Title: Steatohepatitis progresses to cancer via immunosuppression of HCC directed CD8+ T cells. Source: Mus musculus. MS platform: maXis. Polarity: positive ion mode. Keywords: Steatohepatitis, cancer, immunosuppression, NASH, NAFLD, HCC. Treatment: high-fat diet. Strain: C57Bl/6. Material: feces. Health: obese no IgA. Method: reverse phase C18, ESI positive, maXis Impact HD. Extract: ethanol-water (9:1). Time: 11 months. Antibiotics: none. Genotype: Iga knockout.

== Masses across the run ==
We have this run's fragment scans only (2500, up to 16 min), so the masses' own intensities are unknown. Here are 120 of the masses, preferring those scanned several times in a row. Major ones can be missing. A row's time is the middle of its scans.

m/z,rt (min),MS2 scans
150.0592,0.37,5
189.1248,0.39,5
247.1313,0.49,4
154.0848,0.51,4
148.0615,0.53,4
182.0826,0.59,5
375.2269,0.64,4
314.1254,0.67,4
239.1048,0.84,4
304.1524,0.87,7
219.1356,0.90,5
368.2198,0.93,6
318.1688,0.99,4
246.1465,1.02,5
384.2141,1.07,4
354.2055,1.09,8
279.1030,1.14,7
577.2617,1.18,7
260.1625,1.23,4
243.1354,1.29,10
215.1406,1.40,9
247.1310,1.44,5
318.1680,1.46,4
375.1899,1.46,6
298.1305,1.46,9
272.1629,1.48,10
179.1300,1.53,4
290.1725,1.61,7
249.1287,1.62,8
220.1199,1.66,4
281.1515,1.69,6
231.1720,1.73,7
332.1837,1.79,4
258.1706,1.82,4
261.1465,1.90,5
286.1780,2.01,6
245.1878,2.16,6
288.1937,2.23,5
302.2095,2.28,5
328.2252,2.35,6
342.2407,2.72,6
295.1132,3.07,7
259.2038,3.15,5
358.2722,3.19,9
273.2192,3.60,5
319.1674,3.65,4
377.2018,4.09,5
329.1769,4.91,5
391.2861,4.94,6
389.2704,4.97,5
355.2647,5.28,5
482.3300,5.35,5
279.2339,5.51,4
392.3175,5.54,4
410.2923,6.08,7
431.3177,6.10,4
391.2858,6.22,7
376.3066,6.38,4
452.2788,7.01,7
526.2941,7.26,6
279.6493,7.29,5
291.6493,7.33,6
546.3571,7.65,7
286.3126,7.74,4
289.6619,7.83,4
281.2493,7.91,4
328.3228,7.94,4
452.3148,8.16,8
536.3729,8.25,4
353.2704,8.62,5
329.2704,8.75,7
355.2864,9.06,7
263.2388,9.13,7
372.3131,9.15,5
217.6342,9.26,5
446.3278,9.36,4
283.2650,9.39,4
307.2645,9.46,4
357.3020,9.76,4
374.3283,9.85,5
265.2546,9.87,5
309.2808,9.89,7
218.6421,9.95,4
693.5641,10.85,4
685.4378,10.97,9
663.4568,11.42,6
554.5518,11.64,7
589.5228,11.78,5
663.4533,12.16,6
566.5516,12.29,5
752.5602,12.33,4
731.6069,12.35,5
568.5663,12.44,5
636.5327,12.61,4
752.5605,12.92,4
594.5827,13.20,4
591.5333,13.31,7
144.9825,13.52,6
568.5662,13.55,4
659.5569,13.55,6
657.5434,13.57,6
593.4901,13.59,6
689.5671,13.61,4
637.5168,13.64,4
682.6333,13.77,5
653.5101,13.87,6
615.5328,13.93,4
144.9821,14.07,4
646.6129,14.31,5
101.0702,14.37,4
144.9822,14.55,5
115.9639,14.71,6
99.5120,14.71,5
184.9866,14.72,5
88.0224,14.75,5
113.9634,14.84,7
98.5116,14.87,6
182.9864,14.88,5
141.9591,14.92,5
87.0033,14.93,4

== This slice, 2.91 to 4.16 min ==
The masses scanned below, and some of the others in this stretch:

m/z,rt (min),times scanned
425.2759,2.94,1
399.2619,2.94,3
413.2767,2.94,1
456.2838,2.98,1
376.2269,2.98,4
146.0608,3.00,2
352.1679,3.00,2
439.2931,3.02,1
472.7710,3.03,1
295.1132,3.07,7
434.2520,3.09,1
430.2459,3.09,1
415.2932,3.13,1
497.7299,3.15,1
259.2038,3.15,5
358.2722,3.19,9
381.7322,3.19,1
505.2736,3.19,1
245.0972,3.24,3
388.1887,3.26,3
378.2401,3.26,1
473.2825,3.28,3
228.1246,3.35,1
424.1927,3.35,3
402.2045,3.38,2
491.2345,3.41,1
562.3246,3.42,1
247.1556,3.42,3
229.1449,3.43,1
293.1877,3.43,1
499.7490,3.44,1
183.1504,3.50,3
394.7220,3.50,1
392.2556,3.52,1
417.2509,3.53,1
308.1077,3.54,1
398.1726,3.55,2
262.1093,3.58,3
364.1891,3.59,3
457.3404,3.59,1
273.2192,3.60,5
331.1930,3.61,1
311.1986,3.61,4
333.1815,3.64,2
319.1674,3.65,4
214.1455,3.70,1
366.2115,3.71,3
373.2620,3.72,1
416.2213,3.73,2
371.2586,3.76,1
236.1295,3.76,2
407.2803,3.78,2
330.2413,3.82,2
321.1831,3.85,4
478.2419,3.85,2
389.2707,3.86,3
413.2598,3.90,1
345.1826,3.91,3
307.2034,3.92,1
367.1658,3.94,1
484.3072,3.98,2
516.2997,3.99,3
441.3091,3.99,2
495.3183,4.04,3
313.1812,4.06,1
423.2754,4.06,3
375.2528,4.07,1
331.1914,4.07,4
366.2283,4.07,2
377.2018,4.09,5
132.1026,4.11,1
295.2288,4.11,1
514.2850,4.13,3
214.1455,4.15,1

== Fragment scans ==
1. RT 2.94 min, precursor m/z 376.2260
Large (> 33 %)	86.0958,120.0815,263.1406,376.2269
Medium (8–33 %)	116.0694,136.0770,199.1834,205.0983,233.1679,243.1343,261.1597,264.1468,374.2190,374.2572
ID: Tentative composition C20H30N3O4+.
Peak assignments: m/z 86.0958 C5H12N+ | m/z 116.0694 C5H10NO2+ | m/z 120.0815 C8H10N+ | m/z 136.0770 C8H10NO+ | m/z 205.0983 C11H13N2O2+ | m/z 243.1343 C11H19N2O4+ | m/z 261.1597 C15H21N2O2+ | m/z 376.2269 precursor
Ranked candidates for C20H29N3O4 [M+H]+: 0.22 Ile-Phe-Pro, CCC(C)C(N)C(=O)NC(Cc1ccccc1)C(=O)N1CCCC1C(=O)O | 0.16 Leu-Phe-Pro, CC(C)CC(N)C(=O)NC(Cc1ccccc1)C(=O)N1CCCC1C(=O)O | 0.06 Leu-Pro-Phe, CC(C)CC(N)C(=O)N1CCCC1C(=O)NC(Cc1ccccc1)C(=O)O | 0.56 not listed

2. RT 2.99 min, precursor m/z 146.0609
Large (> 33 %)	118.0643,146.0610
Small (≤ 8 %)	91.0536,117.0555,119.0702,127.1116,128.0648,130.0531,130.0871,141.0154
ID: Composition C9H8NO+; not identified further. This scan alone may not settle the call.
Peak assignments: m/z 118.0643 C8H8N+ | m/z 146.0610 precursor

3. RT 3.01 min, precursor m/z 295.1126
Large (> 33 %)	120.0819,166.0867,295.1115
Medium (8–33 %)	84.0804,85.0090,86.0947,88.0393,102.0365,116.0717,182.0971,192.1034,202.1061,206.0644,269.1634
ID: Tentative composition C14H19N2O3S+.
Peak assignments: m/z 84.0804 C5H10N+ | m/z 88.0393 C3H6NO2+ | m/z 102.0365 C4H8NS+ | m/z 116.0717 C5H10NO2+ | m/z 120.0819 C8H10N+ | m/z 166.0867 C9H12NO2+ | m/z 182.0971 C13H12N+ | m/z 206.0644 C11H12NOS+ | m/z 295.1115 precursor

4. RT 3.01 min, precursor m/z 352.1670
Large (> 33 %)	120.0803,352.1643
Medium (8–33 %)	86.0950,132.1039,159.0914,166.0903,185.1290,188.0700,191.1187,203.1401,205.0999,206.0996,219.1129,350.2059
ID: [M+H]+ of C20H21N3O3; probably H-phe-trp-oh, NC(Cc1ccccc1)C(=O)NC(Cc1c[nH]c2ccccc12)C(=O)O or a near isomer.
Peak assignments: m/z 86.0950 C5H12N+ | m/z 120.0803 C8H10N+ | m/z 159.0914 C10H11N2+ | m/z 188.0700 C11H10NO2+ | m/z 191.1187 C11H15N2O+ | m/z 205.0999 C16H13+ | m/z 219.1129 C12H15N2O2+ | m/z 352.1643 precursor

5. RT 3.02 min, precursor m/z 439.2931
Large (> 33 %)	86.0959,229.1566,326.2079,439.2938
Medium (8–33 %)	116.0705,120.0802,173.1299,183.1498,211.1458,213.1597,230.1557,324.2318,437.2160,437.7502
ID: Likely formula C22H38N4O5 ([M+H]+, ion C22H39N4O5+). Likely class: Polypeptides. This scan alone may not settle the call.
Peak assignments: m/z 86.0959 C5H12N+ | m/z 116.0705 C5H10NO2+ | m/z 120.0802 C8H10N+ | m/z 173.1299 C8H17N2O2+ | m/z 183.1498 C10H19N2O+ | m/z 211.1458 C11H19N2O2+ | m/z 213.1597 C11H21N2O2+ | m/z 230.1557 C15H20NO+ | m/z 326.2079 C16H28N3O4+ | m/z 439.2938 precursor
Ranked candidates for C22H38N4O5 [M+H]+: 0.06 CCC(C)C(N)C(=O)N1CCCC1C(=O)NC(CC(C)C)C(=O)N1CCCC1C(=O)O (in silico) | 0.06 CC(C)CC(N)C(=O)N1CCCC1C(=O)NC(CC(C)C)C(=O)N1CCCC1C(=O)O (in silico) | 0.04 CCC(C)C(NC(=O)C1CCCN1C(=O)C(N)CC(C)C)C(=O)N1CCCC1C(=O)O (in silico) | 0.84 not listed

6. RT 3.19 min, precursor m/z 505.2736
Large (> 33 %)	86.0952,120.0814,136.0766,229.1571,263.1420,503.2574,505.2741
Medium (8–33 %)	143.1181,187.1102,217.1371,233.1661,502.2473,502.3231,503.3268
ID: Low-mass fragments fit 120.0814 C8H10N+, 86.0952 C5H12N+. Possible markers: 120.0814 (phenylalanine immonium), 86.0952 (leucine or isoleucine immonium). No formula scored well. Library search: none.

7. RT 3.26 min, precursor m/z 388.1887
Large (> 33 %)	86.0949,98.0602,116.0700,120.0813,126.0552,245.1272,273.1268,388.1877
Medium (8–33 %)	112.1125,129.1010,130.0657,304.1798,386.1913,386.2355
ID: Likely formula C20H25N3O5 ([M+H]+, ion C20H26N3O5+).
Peak assignments: m/z 86.0949 C5H12N+ | m/z 98.0602 C5H8NO+ | m/z 112.1125 C7H14N+ | m/z 116.0700 C5H10NO2+ | m/z 120.0813 C8H10N+ | m/z 126.0552 C6H8NO2+ | m/z 129.1010 C6H13N2O+ | m/z 130.0657 C9H8N+ | m/z 245.1272 C14H17N2O2+ | m/z 388.1877 precursor
Ranked candidates for C20H25N3O5 [M+H]+: 0.20 O=CN1CCCC1C(=O)NC(Cc1ccccc1)C(=O)N1CCCC1C(=O)O (in silico) | 0.80 not listed

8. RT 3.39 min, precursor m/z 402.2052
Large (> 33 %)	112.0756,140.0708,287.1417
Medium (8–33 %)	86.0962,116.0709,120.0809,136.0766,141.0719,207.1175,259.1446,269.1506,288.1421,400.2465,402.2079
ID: Likely formula C21H27N3O5 ([M+H]+, ion C21H28N3O5+). Likely class: Polypeptides.
Peak assignments: m/z 86.0962 C5H12N+ | m/z 112.0756 C6H10NO+ | m/z 116.0709 C5H10NO2+ | m/z 120.0809 C8H10N+ | m/z 136.0766 C8H10NO+ | m/z 140.0708 C7H10NO2+ | m/z 207.1175 C16H15+ | m/z 259.1446 C15H19N2O2+ | m/z 269.1506 C13H21N2O4+
Ranked candidates for C21H27N3O5 [M+H]+: 0.23 CC(=O)N1CCCC1C(=O)NC(Cc1ccccc1)C(=O)N1CCCC1C(=O)O (in silico) | 0.77 not listed

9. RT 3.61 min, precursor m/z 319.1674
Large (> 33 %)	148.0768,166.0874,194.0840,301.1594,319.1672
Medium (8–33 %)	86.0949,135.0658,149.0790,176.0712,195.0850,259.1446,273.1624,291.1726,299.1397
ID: Likely formula C17H22N2O4 ([M+H]+, ion C17H23N2O4+).
Peak assignments: m/z 86.0949 C5H12N+ | m/z 135.0658 C5H11O4+ | m/z 148.0768 C9H10NO+ | m/z 166.0874 C9H12NO2+ | m/z 176.0712 C10H10NO2+ | m/z 259.1446 C15H19N2O2+ | m/z 291.1726 C16H23N2O3+ | m/z 319.1672 precursor

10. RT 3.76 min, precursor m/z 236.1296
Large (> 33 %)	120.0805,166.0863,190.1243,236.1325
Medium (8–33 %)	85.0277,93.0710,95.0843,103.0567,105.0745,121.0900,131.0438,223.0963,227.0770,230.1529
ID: Neutral losses: CH2O2 to 190.1243. Candidate ion formulas, none certain: C13H18NO3+, score 0.92. Top candidate: [M+H]+ of C13H17NO3. Under C13H18NO3+: fragments: 190.1243 C12H16NO+, 166.0863 C9H12NO2+, 120.0805 C8H10N+, 95.0843 C7H11+, 93.0710 C7H9+, 85.0277 C4H5O2+. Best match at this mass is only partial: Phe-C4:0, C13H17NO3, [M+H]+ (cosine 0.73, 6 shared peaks).

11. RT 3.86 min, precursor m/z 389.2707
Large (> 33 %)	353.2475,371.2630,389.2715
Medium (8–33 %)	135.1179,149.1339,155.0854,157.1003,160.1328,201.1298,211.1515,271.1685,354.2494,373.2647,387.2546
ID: Composition C24H37O4+; not identified further.
Peak assignments: m/z 135.1179 C10H15+ | m/z 149.1339 C11H17+ | m/z 155.0854 C12H11+ | m/z 157.1003 C12H13+ | m/z 271.1685 C18H23O2+ | m/z 353.2475 C24H33O2+ | m/z 389.2715 precursor
Ranked candidates: 0.13 3,12-Diketocholanic acid, CC(CCC(=O)O)C1CCC2C3CCC4CC(=O)CCC4(C)C3CC(=O)C12C as [M+H]+ | 0.04 3,11-Dioxo-5beta-cholan-24-oic Acid, CC(CCC(=O)O)C1CCC2C3CCC4CC(=O)CCC4(C)C3C(=O)CC12C as [M+H]+ | 0.04 7-Ketodeoxycholic acid, CC(CCC(=O)O)C1CCC2C3C(=O)CC4CC(O)CCC4(C)C3CC(O)C12C as [M+H-H2O]+ | 0.03 3,6-Diketocholanic acid, CC(CCC(=O)O)C1CCC2C3CC(=O)C4CC(=O)CCC4(C)C3CCC12C as [M+H]+ | 0.76 not listed

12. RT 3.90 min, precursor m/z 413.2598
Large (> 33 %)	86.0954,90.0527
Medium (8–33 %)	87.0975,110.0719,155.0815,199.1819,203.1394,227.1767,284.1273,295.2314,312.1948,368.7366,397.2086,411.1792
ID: Low-mass fragments fit 86.0954 C5H12N+. Possible markers: 86.0954 (leucine or isoleucine immonium). No formula scored well. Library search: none.

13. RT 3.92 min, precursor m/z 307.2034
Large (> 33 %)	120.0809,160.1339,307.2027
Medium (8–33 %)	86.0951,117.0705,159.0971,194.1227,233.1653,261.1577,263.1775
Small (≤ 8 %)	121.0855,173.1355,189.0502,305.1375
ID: Tentative composition C17H27N2O3+. This scan alone may not settle the call.
Peak assignments: m/z 86.0951 C5H12N+ | m/z 117.0705 C9H9+ | m/z 120.0809 C8H10N+ | m/z 160.1339 C8H18NO2+ | m/z 233.1653 C14H21N2O+ | m/z 261.1577 C15H21N2O2+ | m/z 263.1775 C15H23N2O2+ | m/z 307.2027 precursor

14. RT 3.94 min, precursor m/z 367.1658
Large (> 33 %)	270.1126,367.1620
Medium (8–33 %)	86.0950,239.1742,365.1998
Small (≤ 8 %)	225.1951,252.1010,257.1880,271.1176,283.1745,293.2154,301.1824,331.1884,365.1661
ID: Tentative composition C19H24N2NaO4+. This scan alone may not settle the call.

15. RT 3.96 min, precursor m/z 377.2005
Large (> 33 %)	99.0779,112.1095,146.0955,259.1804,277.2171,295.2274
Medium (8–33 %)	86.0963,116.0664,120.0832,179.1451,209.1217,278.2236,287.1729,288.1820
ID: Low-mass fragments fit 86.0963 C5H12N+. Possible markers: 86.0963 (leucine or isoleucine immonium). No formula scored well. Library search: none.

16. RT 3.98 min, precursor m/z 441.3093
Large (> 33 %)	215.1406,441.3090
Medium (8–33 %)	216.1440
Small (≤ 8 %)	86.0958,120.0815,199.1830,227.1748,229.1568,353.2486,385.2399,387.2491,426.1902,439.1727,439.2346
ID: Likely formula C22H40N4O5 ([M+H]+, ion C22H41N4O5+). Likely class: Polypeptides.
Peak assignments: m/z 86.0958 C5H12N+ | m/z 215.1406 C10H19N2O3+ | m/z 441.3090 precursor
Ranked candidates for C22H40N4O5 [M+H]+: 0.05 CC(C)CC(N)C(=O)NC(CC(C)C)C(=O)N1CCCC1C(=O)NC(C(=O)O)C(C)C (in silico) | 0.03 CCC(C)C(NC(=O)C(N)CC(C)C)C(=O)N1CCCC1C(=O)NC(C(=O)O)C(C)C (in silico) | 0.03 CCC(C)C(N)C(=O)NC(CC(C)C)C(=O)N1CCCC1C(=O)NC(C(=O)O)C(C)C (in silico) | 0.89 not listed

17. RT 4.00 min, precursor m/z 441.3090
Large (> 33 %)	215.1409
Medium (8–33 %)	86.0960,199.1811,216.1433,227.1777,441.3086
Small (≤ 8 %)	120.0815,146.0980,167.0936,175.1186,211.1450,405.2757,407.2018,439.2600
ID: Likely formula C22H40N4O5 ([M+H]+, ion C22H41N4O5+). This scan alone may not settle the call.
Peak assignments: m/z 86.0960 C5H12N+ | m/z 120.0815 C8H10N+ | m/z 175.1186 C6H15N4O2+ | m/z 199.1811 C11H23N2O+ | m/z 211.1450 C11H19N2O2+ | m/z 227.1777 C17H23+ | m/z 441.3086 precursor
Ranked candidates for C22H40N4O5 [M+H]+: 0.04 CCC(C)C(NC(=O)C(N)CC(C)C)C(=O)N1CCCC1C(=O)NC(C(=O)O)C(C)C (in silico) | 0.04 CC(C)CC(N)C(=O)NC(CC(C)C)C(=O)N1CCCC1C(=O)NC(C(=O)O)C(C)C (in silico) | 0.03 CCC(C)C(N)C(=O)NC(C(=O)N1CCCC1C(=O)NC(C(=O)O)C(C)C)C(C)CC (in silico) | 0.89 not listed

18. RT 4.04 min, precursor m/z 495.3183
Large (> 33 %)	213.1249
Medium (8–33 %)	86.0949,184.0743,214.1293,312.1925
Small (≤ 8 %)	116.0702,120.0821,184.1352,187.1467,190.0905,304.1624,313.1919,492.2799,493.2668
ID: Tentative composition C25H43N4O6+.
Peak assignments: m/z 86.0949 C5H12N+ | m/z 116.0702 C5H10NO2+ | m/z 120.0821 C8H10N+ | m/z 187.1467 C14H19+ | m/z 213.1249 C10H17N2O3+ | m/z 312.1925 C15H26N3O4+

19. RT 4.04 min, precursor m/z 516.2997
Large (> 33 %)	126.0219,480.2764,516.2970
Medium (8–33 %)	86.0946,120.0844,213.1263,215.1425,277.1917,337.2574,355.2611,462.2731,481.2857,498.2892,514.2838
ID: Likely formula C26H45NO7S ([M+H]+, ion C26H46NO7S+).
Peak assignments: m/z 120.0844 C5H14NS+ | m/z 126.0219 C2H8NO3S+ | m/z 213.1263 C15H17O+ | m/z 215.1425 C15H19O+ | m/z 355.2611 C24H35O2+ | m/z 480.2764 C26H42NO5S+ | m/z 498.2892 C26H44NO6S+ | m/z 516.2970 precursor
Ranked candidates for C26H45NO7S [M+H]+: 0.23 CC(CCC(=O)O)C1CCC2C3C(O)CC4CC(NCCS(=O)(=O)O)CCC4(C)C3CC(O)C12C | 0.16 taurohyocholic acid, CC(CCC(=O)NCCS(=O)(=O)O)C1CCC2C3C(O)C(O)C4CC(O)CCC4(C)C3CCC12C | 0.11 CC(CCC(=O)NCCS(=O)(=O)O)C1CCC2C3(O)CCC4CC(O)CCC4(C)C3CC(O)C12C | 0.04 Taurocholic acid, CC(CCC(=O)NCCS(=O)(=O)O)C1CCC2C3C(O)CC4CC(O)CCC4(C)C3CC(O)C12C | 0.46 not listed

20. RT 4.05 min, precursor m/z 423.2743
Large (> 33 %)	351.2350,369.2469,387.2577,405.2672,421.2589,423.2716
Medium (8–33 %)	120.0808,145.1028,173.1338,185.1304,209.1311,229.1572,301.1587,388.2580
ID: Low-mass fragments fit 120.0808 C8H10N+. Possible markers: 120.0808 (phenylalanine immonium). No formula scored well. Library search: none.

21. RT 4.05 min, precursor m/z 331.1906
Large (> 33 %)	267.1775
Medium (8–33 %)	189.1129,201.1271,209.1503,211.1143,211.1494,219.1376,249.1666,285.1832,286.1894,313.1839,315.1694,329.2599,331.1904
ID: Likely formula C20H26O4 ([M+H]+, ion C20H27O4+). Some main peaks are unassigned, so the spectrum may be mixed.

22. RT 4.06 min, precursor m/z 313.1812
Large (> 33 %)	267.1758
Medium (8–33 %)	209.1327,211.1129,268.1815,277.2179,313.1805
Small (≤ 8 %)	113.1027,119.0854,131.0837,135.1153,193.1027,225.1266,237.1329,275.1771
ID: Elutes with scan 21, and together they fit one molecule, C20H26O4, as [M+H]+ there and [M+H-H2O]+ here. That would make the ion C20H25O3+.
Peak assignments: m/z 119.0854 C9H11+ | m/z 135.1153 C10H15+ | m/z 193.1027 C15H13+ | m/z 209.1327 C16H17+ | m/z 211.1129 C15H15O+ | m/z 225.1266 C16H17O+ | m/z 267.1758 C19H23O+ | m/z 313.1805 precursor

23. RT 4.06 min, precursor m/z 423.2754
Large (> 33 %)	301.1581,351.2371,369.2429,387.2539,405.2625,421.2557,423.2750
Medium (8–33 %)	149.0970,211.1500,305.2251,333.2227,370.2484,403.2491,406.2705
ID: Composition C24H39O6+; not identified further.

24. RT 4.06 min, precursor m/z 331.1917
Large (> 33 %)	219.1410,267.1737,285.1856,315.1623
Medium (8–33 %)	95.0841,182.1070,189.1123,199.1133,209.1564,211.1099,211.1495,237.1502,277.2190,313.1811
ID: Composition C20H27O4+; not identified further.
Peak assignments: m/z 95.0841 C7H11+ | m/z 189.1123 C9H17O4+ | m/z 199.1133 C14H15O+ | m/z 211.1099 C15H15O+ | m/z 211.1495 C16H19+ | m/z 237.1502 C14H21O3+ | m/z 267.1737 C19H23O+ | m/z 285.1856 C19H25O2+ | m/z 313.1811 C20H25O3+

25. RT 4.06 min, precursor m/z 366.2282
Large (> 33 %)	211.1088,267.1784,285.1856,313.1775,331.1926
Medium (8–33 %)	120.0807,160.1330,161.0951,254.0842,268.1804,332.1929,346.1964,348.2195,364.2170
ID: Composition C20H32NO5+; not identified further.

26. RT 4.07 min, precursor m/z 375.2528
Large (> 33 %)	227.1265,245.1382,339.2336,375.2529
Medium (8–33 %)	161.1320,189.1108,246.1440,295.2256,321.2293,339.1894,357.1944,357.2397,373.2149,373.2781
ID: Neutral losses: H2O to 357.2397. No formula scored well. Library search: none.

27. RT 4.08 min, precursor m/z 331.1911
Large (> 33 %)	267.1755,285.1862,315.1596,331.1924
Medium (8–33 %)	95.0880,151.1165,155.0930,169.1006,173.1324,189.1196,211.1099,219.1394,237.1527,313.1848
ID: Composition C20H27O4+; not identified further.
Peak assignments: m/z 169.1006 C13H13+ | m/z 173.1324 C13H17+ | m/z 211.1099 C15H15O+ | m/z 219.1394 C14H19O2+ | m/z 267.1755 C19H23O+ | m/z 285.1862 C19H25O2+ | m/z 315.1596 C19H23O4+

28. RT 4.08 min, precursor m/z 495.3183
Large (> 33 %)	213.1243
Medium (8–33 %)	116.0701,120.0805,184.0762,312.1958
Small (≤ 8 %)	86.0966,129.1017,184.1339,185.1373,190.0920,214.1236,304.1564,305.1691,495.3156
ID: Low-mass fragments fit 116.0701 C5H10NO2+, 86.0966 C5H12N+. No formula scored well. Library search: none.

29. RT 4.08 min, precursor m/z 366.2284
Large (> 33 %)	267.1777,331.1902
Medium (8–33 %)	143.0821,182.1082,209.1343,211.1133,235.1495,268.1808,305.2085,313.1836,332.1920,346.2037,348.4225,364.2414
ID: Tentative composition C20H32NO5+. Some main peaks are unassigned, so the spectrum may be mixed.

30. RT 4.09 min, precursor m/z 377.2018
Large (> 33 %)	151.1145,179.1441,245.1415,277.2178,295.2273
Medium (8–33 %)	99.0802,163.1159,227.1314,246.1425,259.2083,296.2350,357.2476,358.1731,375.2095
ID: No formula scored well. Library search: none.

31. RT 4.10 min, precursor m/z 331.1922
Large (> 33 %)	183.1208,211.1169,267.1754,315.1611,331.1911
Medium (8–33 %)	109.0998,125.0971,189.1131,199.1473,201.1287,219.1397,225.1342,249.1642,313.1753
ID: Composition C20H27O4+; not identified further. Some main peaks are unassigned, so the spectrum may be mixed.

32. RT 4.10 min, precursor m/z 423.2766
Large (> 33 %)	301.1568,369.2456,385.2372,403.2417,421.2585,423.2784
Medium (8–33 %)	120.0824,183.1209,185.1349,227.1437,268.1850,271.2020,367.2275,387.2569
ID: Neutral losses: 3 H2O to 369.2456. No formula scored well. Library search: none.

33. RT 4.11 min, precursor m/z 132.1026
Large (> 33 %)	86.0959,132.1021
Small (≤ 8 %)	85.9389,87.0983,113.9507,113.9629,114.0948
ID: Tentatively Leucine, CC(C)CC(N)C(=O)O or a related isomer (C6H13NO2, [M+H]+). Likely class: Carboxylic acids and derivatives.
Peak assignments: m/z 86.0959 C5H12N+ | m/z 132.1021 precursor

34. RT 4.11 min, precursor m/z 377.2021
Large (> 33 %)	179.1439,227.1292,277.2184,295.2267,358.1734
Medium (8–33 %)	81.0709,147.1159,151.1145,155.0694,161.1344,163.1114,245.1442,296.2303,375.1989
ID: Low-mass fragments fit 81.0709 C6H9+. No formula scored well. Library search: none.

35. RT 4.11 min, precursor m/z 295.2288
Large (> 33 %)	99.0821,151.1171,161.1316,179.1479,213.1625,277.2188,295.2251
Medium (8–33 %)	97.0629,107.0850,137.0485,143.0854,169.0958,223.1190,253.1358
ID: Tentative composition C18H31O3+. Some main peaks are unassigned, so the spectrum may be mixed.

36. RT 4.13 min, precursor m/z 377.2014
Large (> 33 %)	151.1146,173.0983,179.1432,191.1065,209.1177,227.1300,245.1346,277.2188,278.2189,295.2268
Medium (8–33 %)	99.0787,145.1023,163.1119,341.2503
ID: No formula scored well. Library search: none.

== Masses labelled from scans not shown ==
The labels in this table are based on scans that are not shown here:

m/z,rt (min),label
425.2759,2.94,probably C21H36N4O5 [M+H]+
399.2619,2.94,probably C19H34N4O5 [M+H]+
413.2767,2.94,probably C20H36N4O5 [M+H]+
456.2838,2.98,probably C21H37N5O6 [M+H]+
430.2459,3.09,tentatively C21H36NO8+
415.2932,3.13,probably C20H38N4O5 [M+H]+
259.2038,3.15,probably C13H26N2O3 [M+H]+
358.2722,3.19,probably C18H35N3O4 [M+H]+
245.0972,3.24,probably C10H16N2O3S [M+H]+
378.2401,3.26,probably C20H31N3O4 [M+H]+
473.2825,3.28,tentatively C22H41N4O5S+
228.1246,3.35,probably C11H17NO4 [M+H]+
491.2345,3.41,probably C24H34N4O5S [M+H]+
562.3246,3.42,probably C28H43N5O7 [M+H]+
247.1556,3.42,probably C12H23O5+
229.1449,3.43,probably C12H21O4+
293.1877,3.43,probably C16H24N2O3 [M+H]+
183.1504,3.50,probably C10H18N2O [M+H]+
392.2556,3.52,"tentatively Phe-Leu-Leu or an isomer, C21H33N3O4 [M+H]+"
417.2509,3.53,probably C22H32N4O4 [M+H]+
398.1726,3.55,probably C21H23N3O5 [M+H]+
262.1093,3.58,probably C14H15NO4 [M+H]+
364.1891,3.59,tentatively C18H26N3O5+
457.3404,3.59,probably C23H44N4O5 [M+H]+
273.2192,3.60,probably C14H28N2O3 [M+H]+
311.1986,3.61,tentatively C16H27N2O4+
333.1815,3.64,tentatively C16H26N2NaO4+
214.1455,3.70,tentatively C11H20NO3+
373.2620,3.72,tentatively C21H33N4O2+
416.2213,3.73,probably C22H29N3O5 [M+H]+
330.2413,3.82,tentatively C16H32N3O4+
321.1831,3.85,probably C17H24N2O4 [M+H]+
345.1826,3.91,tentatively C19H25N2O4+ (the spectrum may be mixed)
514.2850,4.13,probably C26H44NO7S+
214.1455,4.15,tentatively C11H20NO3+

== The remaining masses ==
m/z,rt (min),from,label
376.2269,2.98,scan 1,tentatively C20H30N3O4+
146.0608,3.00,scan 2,probably C9H8NO+
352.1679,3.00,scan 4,"likely H-phe-trp-oh or an isomer, C20H21N3O3 [M+H]+"
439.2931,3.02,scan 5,probably C22H38N4O5 [M+H]+
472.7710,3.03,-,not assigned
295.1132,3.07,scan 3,tentatively C14H19N2O3S+
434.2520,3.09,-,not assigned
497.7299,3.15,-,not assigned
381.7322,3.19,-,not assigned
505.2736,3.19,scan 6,not assigned
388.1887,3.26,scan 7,probably C20H25N3O5 [M+H]+
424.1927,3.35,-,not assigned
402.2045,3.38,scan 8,probably C21H27N3O5 [M+H]+
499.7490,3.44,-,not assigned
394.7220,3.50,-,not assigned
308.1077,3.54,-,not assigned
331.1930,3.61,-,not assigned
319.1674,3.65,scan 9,probably C17H22N2O4 [M+H]+
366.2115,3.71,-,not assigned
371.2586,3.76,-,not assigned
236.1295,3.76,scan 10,not assigned
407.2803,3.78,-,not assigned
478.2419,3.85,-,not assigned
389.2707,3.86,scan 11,C24H37O4+
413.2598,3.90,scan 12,not assigned
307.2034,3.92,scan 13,tentatively C17H27N2O3+
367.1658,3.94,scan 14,tentatively C19H24N2NaO4+
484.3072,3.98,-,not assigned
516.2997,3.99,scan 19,probably C26H45NO7S [M+H]+
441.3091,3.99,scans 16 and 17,probably C22H40N4O5 [M+H]+
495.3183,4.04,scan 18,tentatively C25H43N4O6+
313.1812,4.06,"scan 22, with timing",probably [M+H-H2O]+ of the molecule that gives 331.1914 (C20H26O4)
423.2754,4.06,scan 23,probably C24H39O6+
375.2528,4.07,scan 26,not assigned
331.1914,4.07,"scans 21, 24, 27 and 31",probably C20H26O4 [M+H]+ (the spectrum may be mixed)
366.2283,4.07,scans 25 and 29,probably C20H32NO5+
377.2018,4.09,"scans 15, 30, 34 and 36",not assigned
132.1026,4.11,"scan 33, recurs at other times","tentatively Leucine or an isomer, C6H13NO2 [M+H]+ (perhaps background, or a peak's tail)"
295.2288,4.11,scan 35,tentatively C18H31O3+ (the spectrum may be mixed)

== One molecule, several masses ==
- At 4.07 min, 2 masses probably come from one molecule, C20H26O4: 331.1914 [M+H]+ and 313.1812 [M+H-H2O]+.